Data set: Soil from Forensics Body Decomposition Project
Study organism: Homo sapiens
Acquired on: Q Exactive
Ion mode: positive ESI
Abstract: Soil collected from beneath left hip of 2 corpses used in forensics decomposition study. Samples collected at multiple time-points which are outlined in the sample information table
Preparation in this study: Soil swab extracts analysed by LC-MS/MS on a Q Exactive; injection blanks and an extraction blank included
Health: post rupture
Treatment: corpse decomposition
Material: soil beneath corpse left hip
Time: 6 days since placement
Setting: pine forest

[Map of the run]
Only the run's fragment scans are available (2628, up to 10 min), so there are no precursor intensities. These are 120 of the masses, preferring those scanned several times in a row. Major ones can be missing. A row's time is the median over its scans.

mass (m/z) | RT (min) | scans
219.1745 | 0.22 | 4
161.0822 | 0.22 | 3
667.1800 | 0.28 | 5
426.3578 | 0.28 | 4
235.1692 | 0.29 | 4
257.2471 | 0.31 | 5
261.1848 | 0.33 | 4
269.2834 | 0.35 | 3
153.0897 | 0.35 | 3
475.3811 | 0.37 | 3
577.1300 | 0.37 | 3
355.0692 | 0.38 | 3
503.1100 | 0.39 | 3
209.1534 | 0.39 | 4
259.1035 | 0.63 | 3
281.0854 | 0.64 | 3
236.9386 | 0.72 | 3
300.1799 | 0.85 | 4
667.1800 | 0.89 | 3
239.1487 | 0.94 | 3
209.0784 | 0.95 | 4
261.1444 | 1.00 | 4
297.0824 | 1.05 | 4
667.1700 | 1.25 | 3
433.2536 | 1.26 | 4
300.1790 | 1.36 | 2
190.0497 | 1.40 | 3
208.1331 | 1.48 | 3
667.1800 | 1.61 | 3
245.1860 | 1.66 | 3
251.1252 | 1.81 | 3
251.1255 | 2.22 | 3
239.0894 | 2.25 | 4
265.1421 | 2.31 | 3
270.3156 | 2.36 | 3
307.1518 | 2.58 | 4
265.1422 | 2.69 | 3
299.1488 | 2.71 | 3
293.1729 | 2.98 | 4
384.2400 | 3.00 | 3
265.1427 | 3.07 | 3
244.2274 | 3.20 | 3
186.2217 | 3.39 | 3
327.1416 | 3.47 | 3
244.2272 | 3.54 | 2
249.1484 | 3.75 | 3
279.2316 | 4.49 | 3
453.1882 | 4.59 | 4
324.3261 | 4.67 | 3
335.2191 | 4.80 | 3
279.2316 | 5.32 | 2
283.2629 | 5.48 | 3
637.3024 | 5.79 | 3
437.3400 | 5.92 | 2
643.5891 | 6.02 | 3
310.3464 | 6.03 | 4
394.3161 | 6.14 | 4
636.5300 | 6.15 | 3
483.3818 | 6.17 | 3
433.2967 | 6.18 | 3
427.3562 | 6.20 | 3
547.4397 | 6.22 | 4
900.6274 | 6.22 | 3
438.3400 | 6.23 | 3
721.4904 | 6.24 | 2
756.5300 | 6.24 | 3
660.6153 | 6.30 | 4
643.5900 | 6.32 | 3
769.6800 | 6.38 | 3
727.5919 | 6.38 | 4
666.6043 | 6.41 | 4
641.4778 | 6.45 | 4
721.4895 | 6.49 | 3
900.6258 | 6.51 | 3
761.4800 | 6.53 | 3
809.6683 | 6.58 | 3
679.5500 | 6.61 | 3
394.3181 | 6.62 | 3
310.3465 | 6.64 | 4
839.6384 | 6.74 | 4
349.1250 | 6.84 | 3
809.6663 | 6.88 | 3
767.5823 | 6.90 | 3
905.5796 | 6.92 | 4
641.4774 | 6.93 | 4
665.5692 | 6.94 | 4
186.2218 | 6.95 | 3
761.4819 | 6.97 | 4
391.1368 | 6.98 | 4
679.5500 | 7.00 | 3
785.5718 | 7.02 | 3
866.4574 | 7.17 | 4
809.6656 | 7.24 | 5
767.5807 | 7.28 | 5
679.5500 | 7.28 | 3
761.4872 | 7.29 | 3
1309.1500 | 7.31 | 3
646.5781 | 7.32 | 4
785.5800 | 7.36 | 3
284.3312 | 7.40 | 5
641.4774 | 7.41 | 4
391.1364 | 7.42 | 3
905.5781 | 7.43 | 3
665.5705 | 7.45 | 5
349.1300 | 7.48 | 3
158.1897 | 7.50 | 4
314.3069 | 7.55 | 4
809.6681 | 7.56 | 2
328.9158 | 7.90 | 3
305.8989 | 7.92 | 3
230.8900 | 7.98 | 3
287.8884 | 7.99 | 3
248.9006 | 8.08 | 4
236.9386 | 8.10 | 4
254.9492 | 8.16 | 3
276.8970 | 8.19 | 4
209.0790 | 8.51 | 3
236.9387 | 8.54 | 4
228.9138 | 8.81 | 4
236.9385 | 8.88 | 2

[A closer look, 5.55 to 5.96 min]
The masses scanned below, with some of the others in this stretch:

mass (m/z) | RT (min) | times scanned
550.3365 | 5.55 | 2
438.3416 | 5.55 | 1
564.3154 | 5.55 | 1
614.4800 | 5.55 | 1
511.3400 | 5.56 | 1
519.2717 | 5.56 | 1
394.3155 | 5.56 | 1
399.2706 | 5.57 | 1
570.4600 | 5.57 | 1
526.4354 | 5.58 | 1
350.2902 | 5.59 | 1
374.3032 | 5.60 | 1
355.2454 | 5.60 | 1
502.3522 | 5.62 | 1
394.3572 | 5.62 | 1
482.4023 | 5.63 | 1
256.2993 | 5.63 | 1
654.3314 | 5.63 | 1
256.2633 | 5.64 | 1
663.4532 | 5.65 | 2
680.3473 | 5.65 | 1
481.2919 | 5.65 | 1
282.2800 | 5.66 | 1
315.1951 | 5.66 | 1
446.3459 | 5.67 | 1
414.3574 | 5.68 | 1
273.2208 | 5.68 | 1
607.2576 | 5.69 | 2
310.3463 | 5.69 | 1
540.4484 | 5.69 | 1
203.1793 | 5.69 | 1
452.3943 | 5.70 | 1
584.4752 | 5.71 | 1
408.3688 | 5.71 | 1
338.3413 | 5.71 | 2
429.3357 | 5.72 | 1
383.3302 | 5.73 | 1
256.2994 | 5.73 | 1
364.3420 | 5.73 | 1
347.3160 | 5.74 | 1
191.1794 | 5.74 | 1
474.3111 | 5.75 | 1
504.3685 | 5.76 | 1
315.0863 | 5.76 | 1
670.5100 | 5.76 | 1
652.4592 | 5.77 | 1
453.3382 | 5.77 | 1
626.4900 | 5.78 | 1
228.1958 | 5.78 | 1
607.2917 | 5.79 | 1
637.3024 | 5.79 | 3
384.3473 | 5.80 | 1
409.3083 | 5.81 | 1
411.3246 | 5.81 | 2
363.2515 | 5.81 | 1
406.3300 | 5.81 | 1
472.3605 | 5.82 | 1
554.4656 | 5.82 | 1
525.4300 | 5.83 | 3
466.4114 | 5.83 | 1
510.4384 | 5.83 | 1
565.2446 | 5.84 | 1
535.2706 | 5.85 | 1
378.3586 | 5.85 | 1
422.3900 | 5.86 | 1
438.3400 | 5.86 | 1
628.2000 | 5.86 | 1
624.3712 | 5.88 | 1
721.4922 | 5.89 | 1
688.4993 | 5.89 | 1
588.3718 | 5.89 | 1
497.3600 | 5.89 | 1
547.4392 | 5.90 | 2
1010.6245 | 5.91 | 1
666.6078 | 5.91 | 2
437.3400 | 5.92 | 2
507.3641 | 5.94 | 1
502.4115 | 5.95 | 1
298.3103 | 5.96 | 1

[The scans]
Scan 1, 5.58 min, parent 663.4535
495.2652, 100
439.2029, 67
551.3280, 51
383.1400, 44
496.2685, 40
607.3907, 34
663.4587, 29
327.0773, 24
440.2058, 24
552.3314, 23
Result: Tris(2,4-di-tert-butylphenyl)phosphate, C42H63O4P, [M+H]+, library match (level 2). SMILES CC(C)(C)c1ccc(OP(=O)(Oc2ccc(C(C)(C)C)cc2C(C)(C)C)Oc2ccc(C(C)(C)C)cc2C(C)(C)C)c(C(C)(C)C)c1. Belongs to Organic acids and derivatives / Organic phosphoric acids and derivatives.
Peak formulas, by exact mass:
- 327.0773 = C18H16O4P+
- 383.1400 = C22H24O4P+
- 439.2029 = C26H32O4P+
- 495.2652 = C30H40O4P+ (loss of C12H24)
- 551.3280 = C34H48O4P+ (loss of C8H16)
- 607.3907 = C38H56O4P+ (loss of C4H8)
- 663.4587 = C42H64O4P+ precursor

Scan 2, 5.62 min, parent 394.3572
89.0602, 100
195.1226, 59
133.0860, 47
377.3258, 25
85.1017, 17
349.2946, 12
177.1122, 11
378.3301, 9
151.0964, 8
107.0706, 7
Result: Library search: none. No formula scored well. Small ions: 107.0706 C4H11O3+, 89.0602 C4H9O2+, 85.1017 C6H13+.

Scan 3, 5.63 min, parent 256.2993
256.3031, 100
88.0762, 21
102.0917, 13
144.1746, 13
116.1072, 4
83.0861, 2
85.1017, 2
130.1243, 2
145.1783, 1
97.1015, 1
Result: The ion is C17H38N+. This scan alone may not settle the call.

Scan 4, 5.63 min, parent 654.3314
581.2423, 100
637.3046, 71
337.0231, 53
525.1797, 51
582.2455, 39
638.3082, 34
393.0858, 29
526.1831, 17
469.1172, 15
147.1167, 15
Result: Tentatively CC(C)(C)c1ccc(OP2(=O)OCC3(CO2)COP(=O)(Oc2ccc(C(C)(C)C)cc2C(C)(C)C)OC3)c(C(C)(C)C)c1 (C33H50O8P2, [M+NH4]+).
Peak formulas, by exact mass:
- 147.1167 = C11H15+
- 337.0231 = C11H15O8P2+
- 393.0858 = C15H23O8P2+
- 469.1172 = C21H27O8P2+ (loss of C12H27N)
- 525.1797 = C25H35O8P2+ (loss of C8H19N)
- 581.2423 = C29H43O8P2+ (loss of C4H11N)
- 637.3046 = C33H51O8P2+ (loss of NH3)
Candidates for C33H50O8P2 [M+NH4]+, with the chance of each:
- CC(C)(C)c1ccc(OP2(=O)OCC3(CO2)COP(=O)(Oc2ccc(C(C)(C)C)cc2C(C)(C)C)OC3)c(C(C)(C)C)c1: 0.64
- not listed: 0.36

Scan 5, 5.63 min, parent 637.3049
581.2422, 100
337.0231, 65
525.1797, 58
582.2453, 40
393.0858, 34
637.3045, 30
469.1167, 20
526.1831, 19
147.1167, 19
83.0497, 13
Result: Best ion formula, uncertain: C33H51O8P2+.
Peak formulas, by exact mass:
- 83.0497 = C5H7O+
- 147.1167 = C11H15+
- 337.0231 = C11H15O8P2+
- 393.0858 = C15H23O8P2+
- 469.1167 = C21H27O8P2+ (loss of C12H24)
- 525.1797 = C25H35O8P2+ (loss of C8H16)
- 581.2422 = C29H43O8P2+ (loss of C4H8)
- 637.3045 = C33H51O8P2+ precursor

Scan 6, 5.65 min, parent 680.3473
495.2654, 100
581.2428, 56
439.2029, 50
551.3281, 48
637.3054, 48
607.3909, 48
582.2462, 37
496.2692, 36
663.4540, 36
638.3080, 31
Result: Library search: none. No formula scored well.

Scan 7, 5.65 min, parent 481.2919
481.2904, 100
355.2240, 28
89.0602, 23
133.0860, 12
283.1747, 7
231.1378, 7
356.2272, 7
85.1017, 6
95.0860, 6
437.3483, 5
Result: Likely formula C28H42O5 ([M+Na]+, ion C28H42NaO5+). Class: Prenol lipids. This ion alone may not settle the call.
Peak formulas, by exact mass:
- 85.1017 = C6H13+
- 95.0860 = C7H11+
- 231.1378 = C15H19O2+
- 355.2240 = C21H32NaO3+ (loss of C7H10O2)
- 481.2904 = C28H42NaO5+ precursor

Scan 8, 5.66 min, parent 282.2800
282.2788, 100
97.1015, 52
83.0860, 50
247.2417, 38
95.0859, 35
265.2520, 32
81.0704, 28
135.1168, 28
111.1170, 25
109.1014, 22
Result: A weak lead: FA 18:1 amide, C18H35NO, [M+H]+.
Peak formulas, by exact mass:
- 81.0704 = C6H9+
- 83.0860 = C6H11+ (loss of C12H25NO)
- 95.0859 = C7H11+ (loss of C11H25NO)
- 97.1015 = C7H13+ (loss of C11H23NO)
- 109.1014 = C8H13+ (loss of C10H23NO)
- 111.1170 = C8H15+ (loss of C10H21NO)
- 135.1168 = C10H15+
- 247.2417 = C18H31+ (loss of H2O + NH3)
- 265.2520 = C18H33O+ (loss of NH3)
- 282.2788 = C18H36NO+ precursor

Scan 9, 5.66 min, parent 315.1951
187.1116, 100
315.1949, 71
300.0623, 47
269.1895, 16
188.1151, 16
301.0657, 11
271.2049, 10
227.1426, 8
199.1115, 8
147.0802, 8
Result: [M+H]+ of C20H26O3; probably CC(C)c1ccc2c(c1)C(=O)CC1C(C)(C(=O)O)CCCC21C or a near isomer. Class: Prenol lipids.
Peak formulas, by exact mass:
- 147.0802 = C10H11O+ (loss of C10H16O2)
- 187.1116 = C13H15O+ (loss of C7H12O2)
- 199.1115 = C14H15O+ (loss of C6H12O2)
- 227.1426 = C16H19O+ (loss of C4H8O2)
- 269.1895 = C19H25O+ (loss of CH2O2)
- 271.2049 = C19H27O+ (loss of CO2)
- 315.1949 = C20H27O3+ precursor
Candidates for C20H26O3 [M+H]+, with the chance of each:
- CC(C)c1ccc2c(c1)C(=O)CC1C(C)(C(=O)O)CCCC21C: 0.39
- CC(C)c1ccc2c(c1)C(=O)CC1C(C)(OC=O)CCCC21C: 0.19
- 12-Oxograndiflorenic acid, C=C1CC23CCC4C(C)(C(=O)O)CCCC4(C)C2=CC(=O)C1C3: 0.07
- CC(C)c1cc2c(cc1O)C1(C)CCCC3(C)C(=O)OC(C2)C31: 0.04
- not listed: 0.31

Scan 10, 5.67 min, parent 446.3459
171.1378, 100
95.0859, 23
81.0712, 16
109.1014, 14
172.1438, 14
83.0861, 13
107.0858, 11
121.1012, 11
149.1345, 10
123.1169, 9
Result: Likely formula C24H44O6 ([M+NH4]+, ion C24H48NO6+).
Peak formulas, by exact mass:
- 83.0861 = C6H11+
- 95.0859 = C7H11+
- 107.0858 = C8H11+
- 109.1014 = C8H13+
- 121.1012 = C9H13+
- 123.1169 = C9H15+
- 171.1378 = C10H19O2+

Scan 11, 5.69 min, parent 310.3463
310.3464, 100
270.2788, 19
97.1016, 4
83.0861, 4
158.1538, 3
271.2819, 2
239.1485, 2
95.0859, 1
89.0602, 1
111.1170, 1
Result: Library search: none. No formula scored well. Small ions: 111.1170 C8H15+, 97.1016 C7H13+, 95.0859 C7H11+, 89.0602 C4H9O2+, 83.0861 C6H11+.

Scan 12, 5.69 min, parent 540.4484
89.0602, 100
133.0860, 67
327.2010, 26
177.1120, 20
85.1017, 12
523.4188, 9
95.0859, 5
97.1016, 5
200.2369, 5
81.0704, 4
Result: Tentatively CCCCCCCCCCCCCCOCCOCCOCCOCCOCCOCCOCCO or a related isomer (C28H58O8, [M+NH4]+). Class: Organooxygen compounds.
Peak formulas, by exact mass:
- 81.0704 = C6H9+
- 85.1017 = C6H13+
- 95.0859 = C7H11+
- 97.1016 = C7H13+
- 200.2369 = C13H30N+
- 327.2010 = C14H31O8+
- 523.4188 = C28H59O8+ (loss of NH3)

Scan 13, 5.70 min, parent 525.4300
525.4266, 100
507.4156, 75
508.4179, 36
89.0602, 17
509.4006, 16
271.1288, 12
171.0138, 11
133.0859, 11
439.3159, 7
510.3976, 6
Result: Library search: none. No formula scored well. Small ions: 89.0602 C4H9O2+.

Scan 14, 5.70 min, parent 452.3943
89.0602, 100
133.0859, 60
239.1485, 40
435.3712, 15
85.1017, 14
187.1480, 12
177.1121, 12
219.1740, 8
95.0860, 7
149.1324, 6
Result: Tentatively CCCCCCCCCCCCCCOCCOCCOCCOCCOCCO or a related isomer (C24H50O6, [M+NH4]+).
Peak formulas, by exact mass:
- 85.1017 = C6H13+
- 95.0860 = C7H11+
- 149.1324 = C11H17+
- 187.1480 = C14H19+
- 219.1740 = C15H23O+
- 239.1485 = C10H23O6+
- 435.3712 = C24H51O6+ (loss of NH3)

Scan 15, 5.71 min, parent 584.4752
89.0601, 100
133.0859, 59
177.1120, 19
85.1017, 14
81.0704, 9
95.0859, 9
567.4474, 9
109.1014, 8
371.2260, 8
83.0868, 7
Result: Tentatively CCCCCCCCCCCCCCOCCOCCOCCOCCOCCOCCOCCOCCO or a related isomer (C30H62O9, [M+NH4]+). Class: Organooxygen compounds.
Peak formulas, by exact mass:
- 81.0704 = C6H9+
- 85.1017 = C6H13+
- 89.0601 = C4H9O2+
- 95.0859 = C7H11+
- 109.1014 = C8H13+
- 133.0859 = C6H13O3+
- 177.1120 = C8H17O4+
- 567.4474 = C30H63O9+ (loss of NH3)

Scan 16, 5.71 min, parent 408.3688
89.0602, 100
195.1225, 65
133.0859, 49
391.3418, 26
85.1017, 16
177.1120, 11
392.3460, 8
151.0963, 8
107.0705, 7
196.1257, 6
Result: Tentatively 2-[2-[2-(2-tetradecoxyethoxy)ethoxy]ethoxy]ethanol, CCCCCCCCCCCCCCOCCOCCOCCOCCO or a related isomer (C22H46O5, [M+NH4]+). Class: Organooxygen compounds.
Peak formulas, by exact mass:
- 85.1017 = C6H13+
- 107.0705 = C4H11O3+
- 151.0963 = C6H15O4+
- 195.1225 = C8H19O5+
- 391.3418 = C22H47O5+ (loss of NH3)

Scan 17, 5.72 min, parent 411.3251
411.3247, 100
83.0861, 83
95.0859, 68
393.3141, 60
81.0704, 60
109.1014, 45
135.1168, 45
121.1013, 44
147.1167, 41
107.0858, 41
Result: The ion is C28H43O2+.
Peak formulas, by exact mass:
- 81.0704 = C6H9+
- 83.0861 = C6H11+
- 95.0859 = C7H11+
- 107.0858 = C8H11+
- 109.1014 = C8H13+
- 121.1013 = C9H13+
- 135.1168 = C10H15+
- 147.1167 = C11H15+
- 393.3141 = C28H41O+ (loss of H2O)
- 411.3247 = C28H43O2+ precursor

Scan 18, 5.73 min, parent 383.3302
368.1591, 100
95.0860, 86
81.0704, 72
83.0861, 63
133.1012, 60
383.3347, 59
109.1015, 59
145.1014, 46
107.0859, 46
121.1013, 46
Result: The ion is C27H43O+. Class: Steroids and steroid derivatives.
Peak formulas, by exact mass:
- 81.0704 = C6H9+
- 83.0861 = C6H11+
- 95.0860 = C7H11+
- 107.0859 = C8H11+
- 109.1015 = C8H13+
- 121.1013 = C9H13+
- 133.1012 = C10H13+
- 145.1014 = C11H13+
- 383.3347 = C27H43O+ precursor
Candidates for C27H42O [M+H]+, with the chance of each:
- CC(C)C(C)C=CC(C)C1CCC2C3=CC=C4CC(O)CCC4(C)C3CCC21: 0.09
- C=C(CCC(C)C1CCC2C3CC=C4CC(O)CC=C4C3CCC12C)C(C)C: 0.08
- CC(C)C(C)C=CC(C)C1CCC2C(C=CC3=CCCC(O)C3)=CCCC21C: 0.07
- zymosterone, CC(C)=CCCC(C)C1CCC2C3=C(CCC21C)C1(C)CCC(=O)CC1CC3: 0.04
- not listed: 0.72

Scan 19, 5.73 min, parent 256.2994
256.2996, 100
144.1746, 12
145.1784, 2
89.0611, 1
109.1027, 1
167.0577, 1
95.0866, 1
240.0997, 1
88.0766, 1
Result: The ion is C17H38N+. This scan alone may not settle the call.
Peak formulas, by exact mass:
- 144.1746 = C9H22N+ (loss of C8H16)
- 256.2996 = C17H38N+ precursor

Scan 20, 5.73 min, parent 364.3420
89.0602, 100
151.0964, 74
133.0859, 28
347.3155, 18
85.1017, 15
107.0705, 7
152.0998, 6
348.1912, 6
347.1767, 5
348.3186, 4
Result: Tentatively 2-[2-(2-tetradecoxyethoxy)ethoxy]ethanol, CCCCCCCCCCCCCCOCCOCCOCCO or a related isomer (C20H42O4, [M+NH4]+).
Peak formulas, by exact mass:
- 85.1017 = C6H13+
- 107.0705 = C4H11O3+
- 151.0964 = C6H15O4+
- 347.3155 = C20H43O4+ (loss of NH3)

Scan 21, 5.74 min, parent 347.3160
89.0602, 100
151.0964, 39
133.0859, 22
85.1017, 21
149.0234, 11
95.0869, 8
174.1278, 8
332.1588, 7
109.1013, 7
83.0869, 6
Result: Appears at about the same time as scan 20, and the two masses fit one molecule, C20H42O4, as [M+NH4]+ there and [M+H]+ here. Tentatively 2-[2-(2-tetradecoxyethoxy)ethoxy]ethanol, CCCCCCCCCCCCCCOCCOCCOCCO or a related isomer (C20H42O4, [M+H]+).
Peak formulas, by exact mass:
- 85.1017 = C6H13+
- 109.1013 = C8H13+
- 151.0964 = C6H15O4+ (loss of C14H28)

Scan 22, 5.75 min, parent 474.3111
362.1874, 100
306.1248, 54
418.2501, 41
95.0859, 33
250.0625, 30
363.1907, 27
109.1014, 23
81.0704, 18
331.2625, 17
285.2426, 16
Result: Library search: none. Ranked ion formulas (unconfirmed): C30H40N3O2+ 0.13. Losses from the precursor: C4H8 to 418.2501. Small ions: 109.1014 C8H13+, 95.0859 C7H11+, 81.0704 C6H9+.

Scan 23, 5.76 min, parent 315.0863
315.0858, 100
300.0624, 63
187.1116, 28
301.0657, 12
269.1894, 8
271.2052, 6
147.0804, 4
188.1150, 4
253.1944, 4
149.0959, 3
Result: Likely formula C17H14O6 ([M+H]+, ion C17H15O6+).
Peak formulas, by exact mass:
- 147.0804 = C10H11O+ (loss of C7H4O5)
- 300.0624 = C16H12O6+•
- 315.0858 = C17H15O6+ precursor
Candidates for C17H14O6 [M+H]+, with the chance of each:
- Ermanin, COc1ccc(-c2oc3cc(O)cc(O)c3c(=O)c2OC)cc1: 0.05
- Jaranol, COc1cc(O)c2c(=O)c(OC)c(-c3ccc(O)cc3)oc2c1: 0.05
- not listed: 0.90

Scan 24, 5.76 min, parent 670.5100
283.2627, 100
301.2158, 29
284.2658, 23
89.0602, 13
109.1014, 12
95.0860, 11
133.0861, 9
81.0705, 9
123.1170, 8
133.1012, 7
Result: Best ion formula, uncertain: C34H72NO11+. The call may need more than this one scan.
Peak formulas, by exact mass:
- 81.0705 = C6H9+
- 89.0602 = C4H9O2+
- 95.0860 = C7H11+
- 109.1014 = C8H13+
- 123.1170 = C9H15+
- 133.0861 = C6H13O3+
- 133.1012 = C10H13+
- 283.2627 = C18H35O2+
- 301.2158 = C20H29O2+
Candidates for C34H68O11 [M+NH4]+, with the chance of each:
- C=COCCOCCOCCOCCOCCOCCOCCOCCOCCOCCOCCCCCCCCCCCC: 0.12
- not listed: 0.88

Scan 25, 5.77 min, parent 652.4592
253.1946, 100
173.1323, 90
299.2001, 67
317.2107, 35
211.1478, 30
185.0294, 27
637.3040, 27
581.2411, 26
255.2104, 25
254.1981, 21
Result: Likely formula C40H58O6 ([M+NH4]+, ion C40H62NO6+). This scan alone may not settle the call.
Peak formulas, by exact mass:
- 173.1323 = C13H17+
- 211.1478 = C16H19+
- 253.1946 = C19H25+
- 255.2104 = C19H27+
- 299.2001 = C20H27O2+
- 317.2107 = C20H29O3+

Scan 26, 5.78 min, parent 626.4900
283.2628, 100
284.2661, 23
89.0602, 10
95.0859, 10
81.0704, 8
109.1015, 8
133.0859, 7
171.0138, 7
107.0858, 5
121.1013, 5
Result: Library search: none. No formula scored well. Small ions: 121.1013 C9H13+, 109.1015 C8H13+, 107.0858 C8H11+, 95.0859 C7H11+, 89.0602 C4H9O2+, 81.0704 C6H9+.

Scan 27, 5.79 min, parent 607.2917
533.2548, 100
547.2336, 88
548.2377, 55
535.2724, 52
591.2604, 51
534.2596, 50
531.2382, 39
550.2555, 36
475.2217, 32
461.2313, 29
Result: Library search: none. No formula scored well.

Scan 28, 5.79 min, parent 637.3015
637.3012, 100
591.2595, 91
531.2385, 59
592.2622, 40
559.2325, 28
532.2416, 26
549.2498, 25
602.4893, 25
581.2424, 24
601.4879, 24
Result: Best ion formula, uncertain: C37H41N4O6+.
Peak formulas, by exact mass:
- 531.2385 = C33H31N4O3+ (loss of C4H10O3)
- 549.2498 = C33H33N4O4+ (loss of C4H8O2)
- 559.2325 = C34H31N4O4+
- 581.2424 = C33H33N4O6+ (loss of C4H8)
- 591.2595 = C35H35N4O5+ (loss of C2H6O)
- 637.3012 = C37H41N4O6+ precursor

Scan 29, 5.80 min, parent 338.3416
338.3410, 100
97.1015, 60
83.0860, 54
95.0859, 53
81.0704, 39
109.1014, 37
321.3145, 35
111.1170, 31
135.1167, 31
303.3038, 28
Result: The ion is C22H44NO+. Class: Fatty Acyls.
Peak formulas, by exact mass:
- 81.0704 = C6H9+
- 83.0860 = C6H11+
- 95.0859 = C7H11+
- 97.1015 = C7H13+
- 109.1014 = C8H13+
- 111.1170 = C8H15+
- 135.1167 = C10H15+
- 303.3038 = C22H39+ (loss of H2O + NH3)
- 321.3145 = C22H41O+ (loss of NH3)
- 338.3410 = C22H44NO+ precursor

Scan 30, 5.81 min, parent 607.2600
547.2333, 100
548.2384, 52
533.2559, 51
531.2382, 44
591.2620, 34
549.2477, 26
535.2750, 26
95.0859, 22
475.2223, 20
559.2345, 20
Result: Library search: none. No formula scored well. Small ions: 95.0859 C7H11+.

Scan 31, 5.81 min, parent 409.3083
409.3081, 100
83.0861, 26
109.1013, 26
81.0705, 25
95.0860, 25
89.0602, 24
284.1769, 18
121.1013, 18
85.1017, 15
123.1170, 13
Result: Best ion formula, uncertain: C28H41O2+. This scan alone may not settle the call.
Peak formulas, by exact mass:
- 81.0705 = C6H9+
- 83.0861 = C6H11+
- 85.1017 = C6H13+
- 95.0860 = C7H11+
- 109.1013 = C8H13+
- 121.1013 = C9H13+
- 123.1170 = C9H15+
- 284.1769 = C19H24O2+•
- 409.3081 = C28H41O2+ precursor

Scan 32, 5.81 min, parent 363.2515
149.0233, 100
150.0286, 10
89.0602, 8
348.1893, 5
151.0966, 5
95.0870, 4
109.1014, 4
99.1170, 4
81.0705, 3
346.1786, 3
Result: Best ion formula, uncertain: C22H35O4+. The call may need more than this one scan.
Peak formulas, by exact mass:
- 149.0233 = C8H5O3+
- 151.0966 = C6H15O4+

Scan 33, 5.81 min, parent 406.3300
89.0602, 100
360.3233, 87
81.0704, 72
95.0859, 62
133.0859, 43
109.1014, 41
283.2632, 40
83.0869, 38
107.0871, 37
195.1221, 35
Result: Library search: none. No formula scored well. Small ions: 109.1014 C8H13+, 95.0859 C7H11+, 89.0602 C4H9O2+, 81.0704 C6H9+.

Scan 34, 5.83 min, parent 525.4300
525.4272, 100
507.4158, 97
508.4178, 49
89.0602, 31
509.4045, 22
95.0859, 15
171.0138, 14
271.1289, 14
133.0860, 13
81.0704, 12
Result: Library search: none. No formula scored well. Small ions: 95.0859 C7H11+, 89.0602 C4H9O2+, 81.0704 C6H9+.

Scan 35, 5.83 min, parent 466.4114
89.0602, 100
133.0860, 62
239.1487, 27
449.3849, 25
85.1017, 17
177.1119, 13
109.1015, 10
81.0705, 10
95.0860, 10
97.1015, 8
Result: Tentatively CCCCCCCCCCCCCCCOCCOCCOCCOCCOCCO or a related isomer (C25H52O6, [M+NH4]+). Class: Organooxygen compounds.
Peak formulas, by exact mass:
- 81.0705 = C6H9+
- 85.1017 = C6H13+
- 95.0860 = C7H11+
- 97.1015 = C7H13+
- 109.1015 = C8H13+
- 239.1487 = C10H23O6+
- 449.3849 = C25H53O6+ (loss of NH3)

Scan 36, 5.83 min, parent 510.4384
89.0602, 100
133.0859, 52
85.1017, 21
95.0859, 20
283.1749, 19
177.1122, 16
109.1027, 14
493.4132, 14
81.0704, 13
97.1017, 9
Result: Tentatively CCCCCCCCCCCCCCCOCCOCCOCCOCCOCCOCCO or a related isomer (C27H56O7, [M+NH4]+). Class: Organooxygen compounds.
Peak formulas, by exact mass:
- 81.0704 = C6H9+
- 85.1017 = C6H13+
- 95.0859 = C7H11+
- 97.1017 = C7H13+
- 283.1749 = C12H27O7+
- 493.4132 = C27H57O7+ (loss of NH3)

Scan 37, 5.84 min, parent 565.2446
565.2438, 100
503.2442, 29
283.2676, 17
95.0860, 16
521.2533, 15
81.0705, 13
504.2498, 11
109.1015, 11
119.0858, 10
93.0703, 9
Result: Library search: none. No formula scored well. Small ions: 119.0858 C9H11+, 109.1015 C8H13+, 95.0860 C7H11+, 93.0703 C7H9+, 81.0705 C6H9+.

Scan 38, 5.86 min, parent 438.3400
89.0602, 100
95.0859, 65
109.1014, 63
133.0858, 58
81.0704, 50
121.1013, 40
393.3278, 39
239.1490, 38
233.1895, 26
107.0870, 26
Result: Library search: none. Ranked ion formulas (unconfirmed): C22H48NO7+ 0.09. Small ions: 121.1013 C9H13+, 109.1014 C8H13+, 95.0859 C7H11+, 89.0602 C4H9O2+, 81.0704 C6H9+.

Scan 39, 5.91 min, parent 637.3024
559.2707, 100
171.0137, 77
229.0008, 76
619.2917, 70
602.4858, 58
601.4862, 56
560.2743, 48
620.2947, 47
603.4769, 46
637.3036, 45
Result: Best ion formula, uncertain: C37H41N4O6+. This scan alone may not settle the call.

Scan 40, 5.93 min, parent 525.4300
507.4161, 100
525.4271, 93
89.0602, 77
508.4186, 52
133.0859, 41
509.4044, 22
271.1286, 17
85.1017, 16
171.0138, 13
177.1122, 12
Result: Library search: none. No formula scored well. Small ions: 89.0602 C4H9O2+, 85.1017 C6H13+.

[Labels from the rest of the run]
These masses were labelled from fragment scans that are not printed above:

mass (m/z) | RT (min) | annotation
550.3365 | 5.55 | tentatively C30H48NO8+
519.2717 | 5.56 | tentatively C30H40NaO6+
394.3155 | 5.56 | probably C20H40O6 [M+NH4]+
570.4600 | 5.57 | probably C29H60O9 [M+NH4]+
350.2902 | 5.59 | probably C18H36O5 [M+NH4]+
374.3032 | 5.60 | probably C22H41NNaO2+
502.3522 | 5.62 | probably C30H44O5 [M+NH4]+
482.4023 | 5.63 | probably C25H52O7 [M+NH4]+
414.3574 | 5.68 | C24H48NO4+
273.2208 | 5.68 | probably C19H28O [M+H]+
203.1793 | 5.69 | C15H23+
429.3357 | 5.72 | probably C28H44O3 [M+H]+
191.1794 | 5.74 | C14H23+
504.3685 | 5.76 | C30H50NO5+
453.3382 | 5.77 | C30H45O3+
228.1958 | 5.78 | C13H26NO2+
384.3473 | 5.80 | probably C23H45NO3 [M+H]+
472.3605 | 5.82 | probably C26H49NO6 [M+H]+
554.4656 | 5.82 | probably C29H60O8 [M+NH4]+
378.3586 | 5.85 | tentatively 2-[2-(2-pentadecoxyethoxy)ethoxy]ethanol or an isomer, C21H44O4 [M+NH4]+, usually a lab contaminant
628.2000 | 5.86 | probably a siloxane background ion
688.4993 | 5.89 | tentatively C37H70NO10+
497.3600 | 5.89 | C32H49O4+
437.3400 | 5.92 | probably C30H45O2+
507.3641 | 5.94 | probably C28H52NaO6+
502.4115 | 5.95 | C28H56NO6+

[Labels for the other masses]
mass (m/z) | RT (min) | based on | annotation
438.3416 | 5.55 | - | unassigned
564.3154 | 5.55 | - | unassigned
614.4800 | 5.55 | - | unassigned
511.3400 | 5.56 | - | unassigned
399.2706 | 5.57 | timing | probably [M+Na]+ of the molecule that gives 394.3155 (C20H40O6)
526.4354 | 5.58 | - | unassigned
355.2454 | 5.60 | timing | probably [M+Na]+ of the molecule that gives 350.2902 (C18H36O5)
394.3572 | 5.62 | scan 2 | unassigned
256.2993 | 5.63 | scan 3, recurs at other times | probably C17H38N+ (perhaps background, or a peak's tail)
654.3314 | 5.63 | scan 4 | tentatively CC(C)(C)c1ccc(OP2(=O)OCC3(CO2)COP(=O)(Oc2ccc(C(C)(C)C)cc2C(C)(C)C)OC3)c(C(C)(C)C)c1, C33H50O8P2 [M+NH4]+, usually a lab contaminant
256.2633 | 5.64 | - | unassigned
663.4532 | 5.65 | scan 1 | putatively Tris(2,4-di-tert-butylphenyl)phosphate, C42H63O4P [M+H]+, usually a lab contaminant
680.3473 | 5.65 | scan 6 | unassigned
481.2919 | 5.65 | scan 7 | probably C28H42O5 [M+Na]+
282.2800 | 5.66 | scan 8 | tentatively FA 18:1 amide, C18H35NO [M+H]+, usually a lab contaminant
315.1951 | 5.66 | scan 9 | likely CC(C)c1ccc2c(c1)C(=O)CC1C(C)(C(=O)O)CCCC21C or an isomer, C20H26O3 [M+H]+
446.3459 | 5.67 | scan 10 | probably C24H44O6 [M+NH4]+
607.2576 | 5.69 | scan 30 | unassigned
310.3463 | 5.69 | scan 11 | unassigned
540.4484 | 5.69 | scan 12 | tentatively CCCCCCCCCCCCCCOCCOCCOCCOCCOCCOCCOCCO or an isomer, C28H58O8 [M+NH4]+, usually a lab contaminant
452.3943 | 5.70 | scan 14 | tentatively CCCCCCCCCCCCCCOCCOCCOCCOCCOCCO or an isomer, C24H50O6 [M+NH4]+, usually a lab contaminant
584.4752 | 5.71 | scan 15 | tentatively CCCCCCCCCCCCCCOCCOCCOCCOCCOCCOCCOCCOCCO or an isomer, C30H62O9 [M+NH4]+, usually a lab contaminant
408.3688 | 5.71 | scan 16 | tentatively 2-[2-[2-(2-tetradecoxyethoxy)ethoxy]ethoxy]ethanol or an isomer, C22H46O5 [M+NH4]+, usually a lab contaminant
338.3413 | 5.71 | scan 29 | C22H44NO+
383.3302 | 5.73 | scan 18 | C27H43O+
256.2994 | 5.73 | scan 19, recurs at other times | probably C17H38N+ (perhaps background, or a peak's tail)
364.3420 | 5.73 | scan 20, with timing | probably [M+NH4]+ of the molecule that gives 347.3160 (tentatively 2-[2-(2-tetradecoxyethoxy)ethoxy]ethanol or an isomer), usually a lab contaminant
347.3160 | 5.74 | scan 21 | tentatively 2-[2-(2-tetradecoxyethoxy)ethoxy]ethanol or an isomer, C20H42O4 [M+H]+, usually a lab contaminant
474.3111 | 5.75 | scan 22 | unassigned
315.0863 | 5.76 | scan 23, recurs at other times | probably C17H14O6 [M+H]+ (perhaps background, or a peak's tail)
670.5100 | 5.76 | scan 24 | tentatively C34H72NO11+
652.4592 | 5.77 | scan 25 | probably C40H58O6 [M+NH4]+
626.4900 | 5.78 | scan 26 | unassigned
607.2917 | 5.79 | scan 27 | unassigned
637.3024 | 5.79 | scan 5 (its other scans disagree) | tentatively C33H51O8P2+
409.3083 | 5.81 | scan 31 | tentatively C28H41O2+
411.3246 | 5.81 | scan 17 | C28H43O2+
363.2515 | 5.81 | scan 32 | tentatively C22H35O4+
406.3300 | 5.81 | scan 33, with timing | probably [M+Na]+ of the molecule that gives 384.3473 (C23H45NO3)
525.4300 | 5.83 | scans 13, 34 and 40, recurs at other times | unassigned (perhaps background, or a peak's tail)
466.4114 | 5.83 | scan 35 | tentatively CCCCCCCCCCCCCCCOCCOCCOCCOCCOCCO or an isomer, C25H52O6 [M+NH4]+, usually a lab contaminant
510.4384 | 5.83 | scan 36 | tentatively CCCCCCCCCCCCCCCOCCOCCOCCOCCOCCOCCO or an isomer, C27H56O7 [M+NH4]+, usually a lab contaminant
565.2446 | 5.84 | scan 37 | unassigned
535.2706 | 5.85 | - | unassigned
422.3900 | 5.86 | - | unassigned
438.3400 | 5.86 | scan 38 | unassigned
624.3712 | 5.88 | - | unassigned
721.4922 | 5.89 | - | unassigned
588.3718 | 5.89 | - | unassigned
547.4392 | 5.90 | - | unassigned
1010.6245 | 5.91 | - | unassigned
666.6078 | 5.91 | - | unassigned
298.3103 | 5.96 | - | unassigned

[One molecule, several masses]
- At 5.56 min, 2 masses probably come from one molecule, C20H40O6: 394.3155 [M+NH4]+ and 399.2706 [M+Na]+.
- At 5.59 min, 2 masses probably come from one molecule, C18H36O5: 350.2902 [M+NH4]+ and 355.2454 [M+Na]+.
- At 5.74 min, 2 masses probably come from one molecule, tentatively 2-[2-(2-tetradecoxyethoxy)ethoxy]ethanol or an isomer (C20H42O4), usually a lab contaminant: 347.3160 [M+H]+ and 364.3420 [M+NH4]+.
- At 5.80 min, 2 masses probably come from one molecule, C23H45NO3: 384.3473 [M+H]+ and 406.3300 [M+Na]+.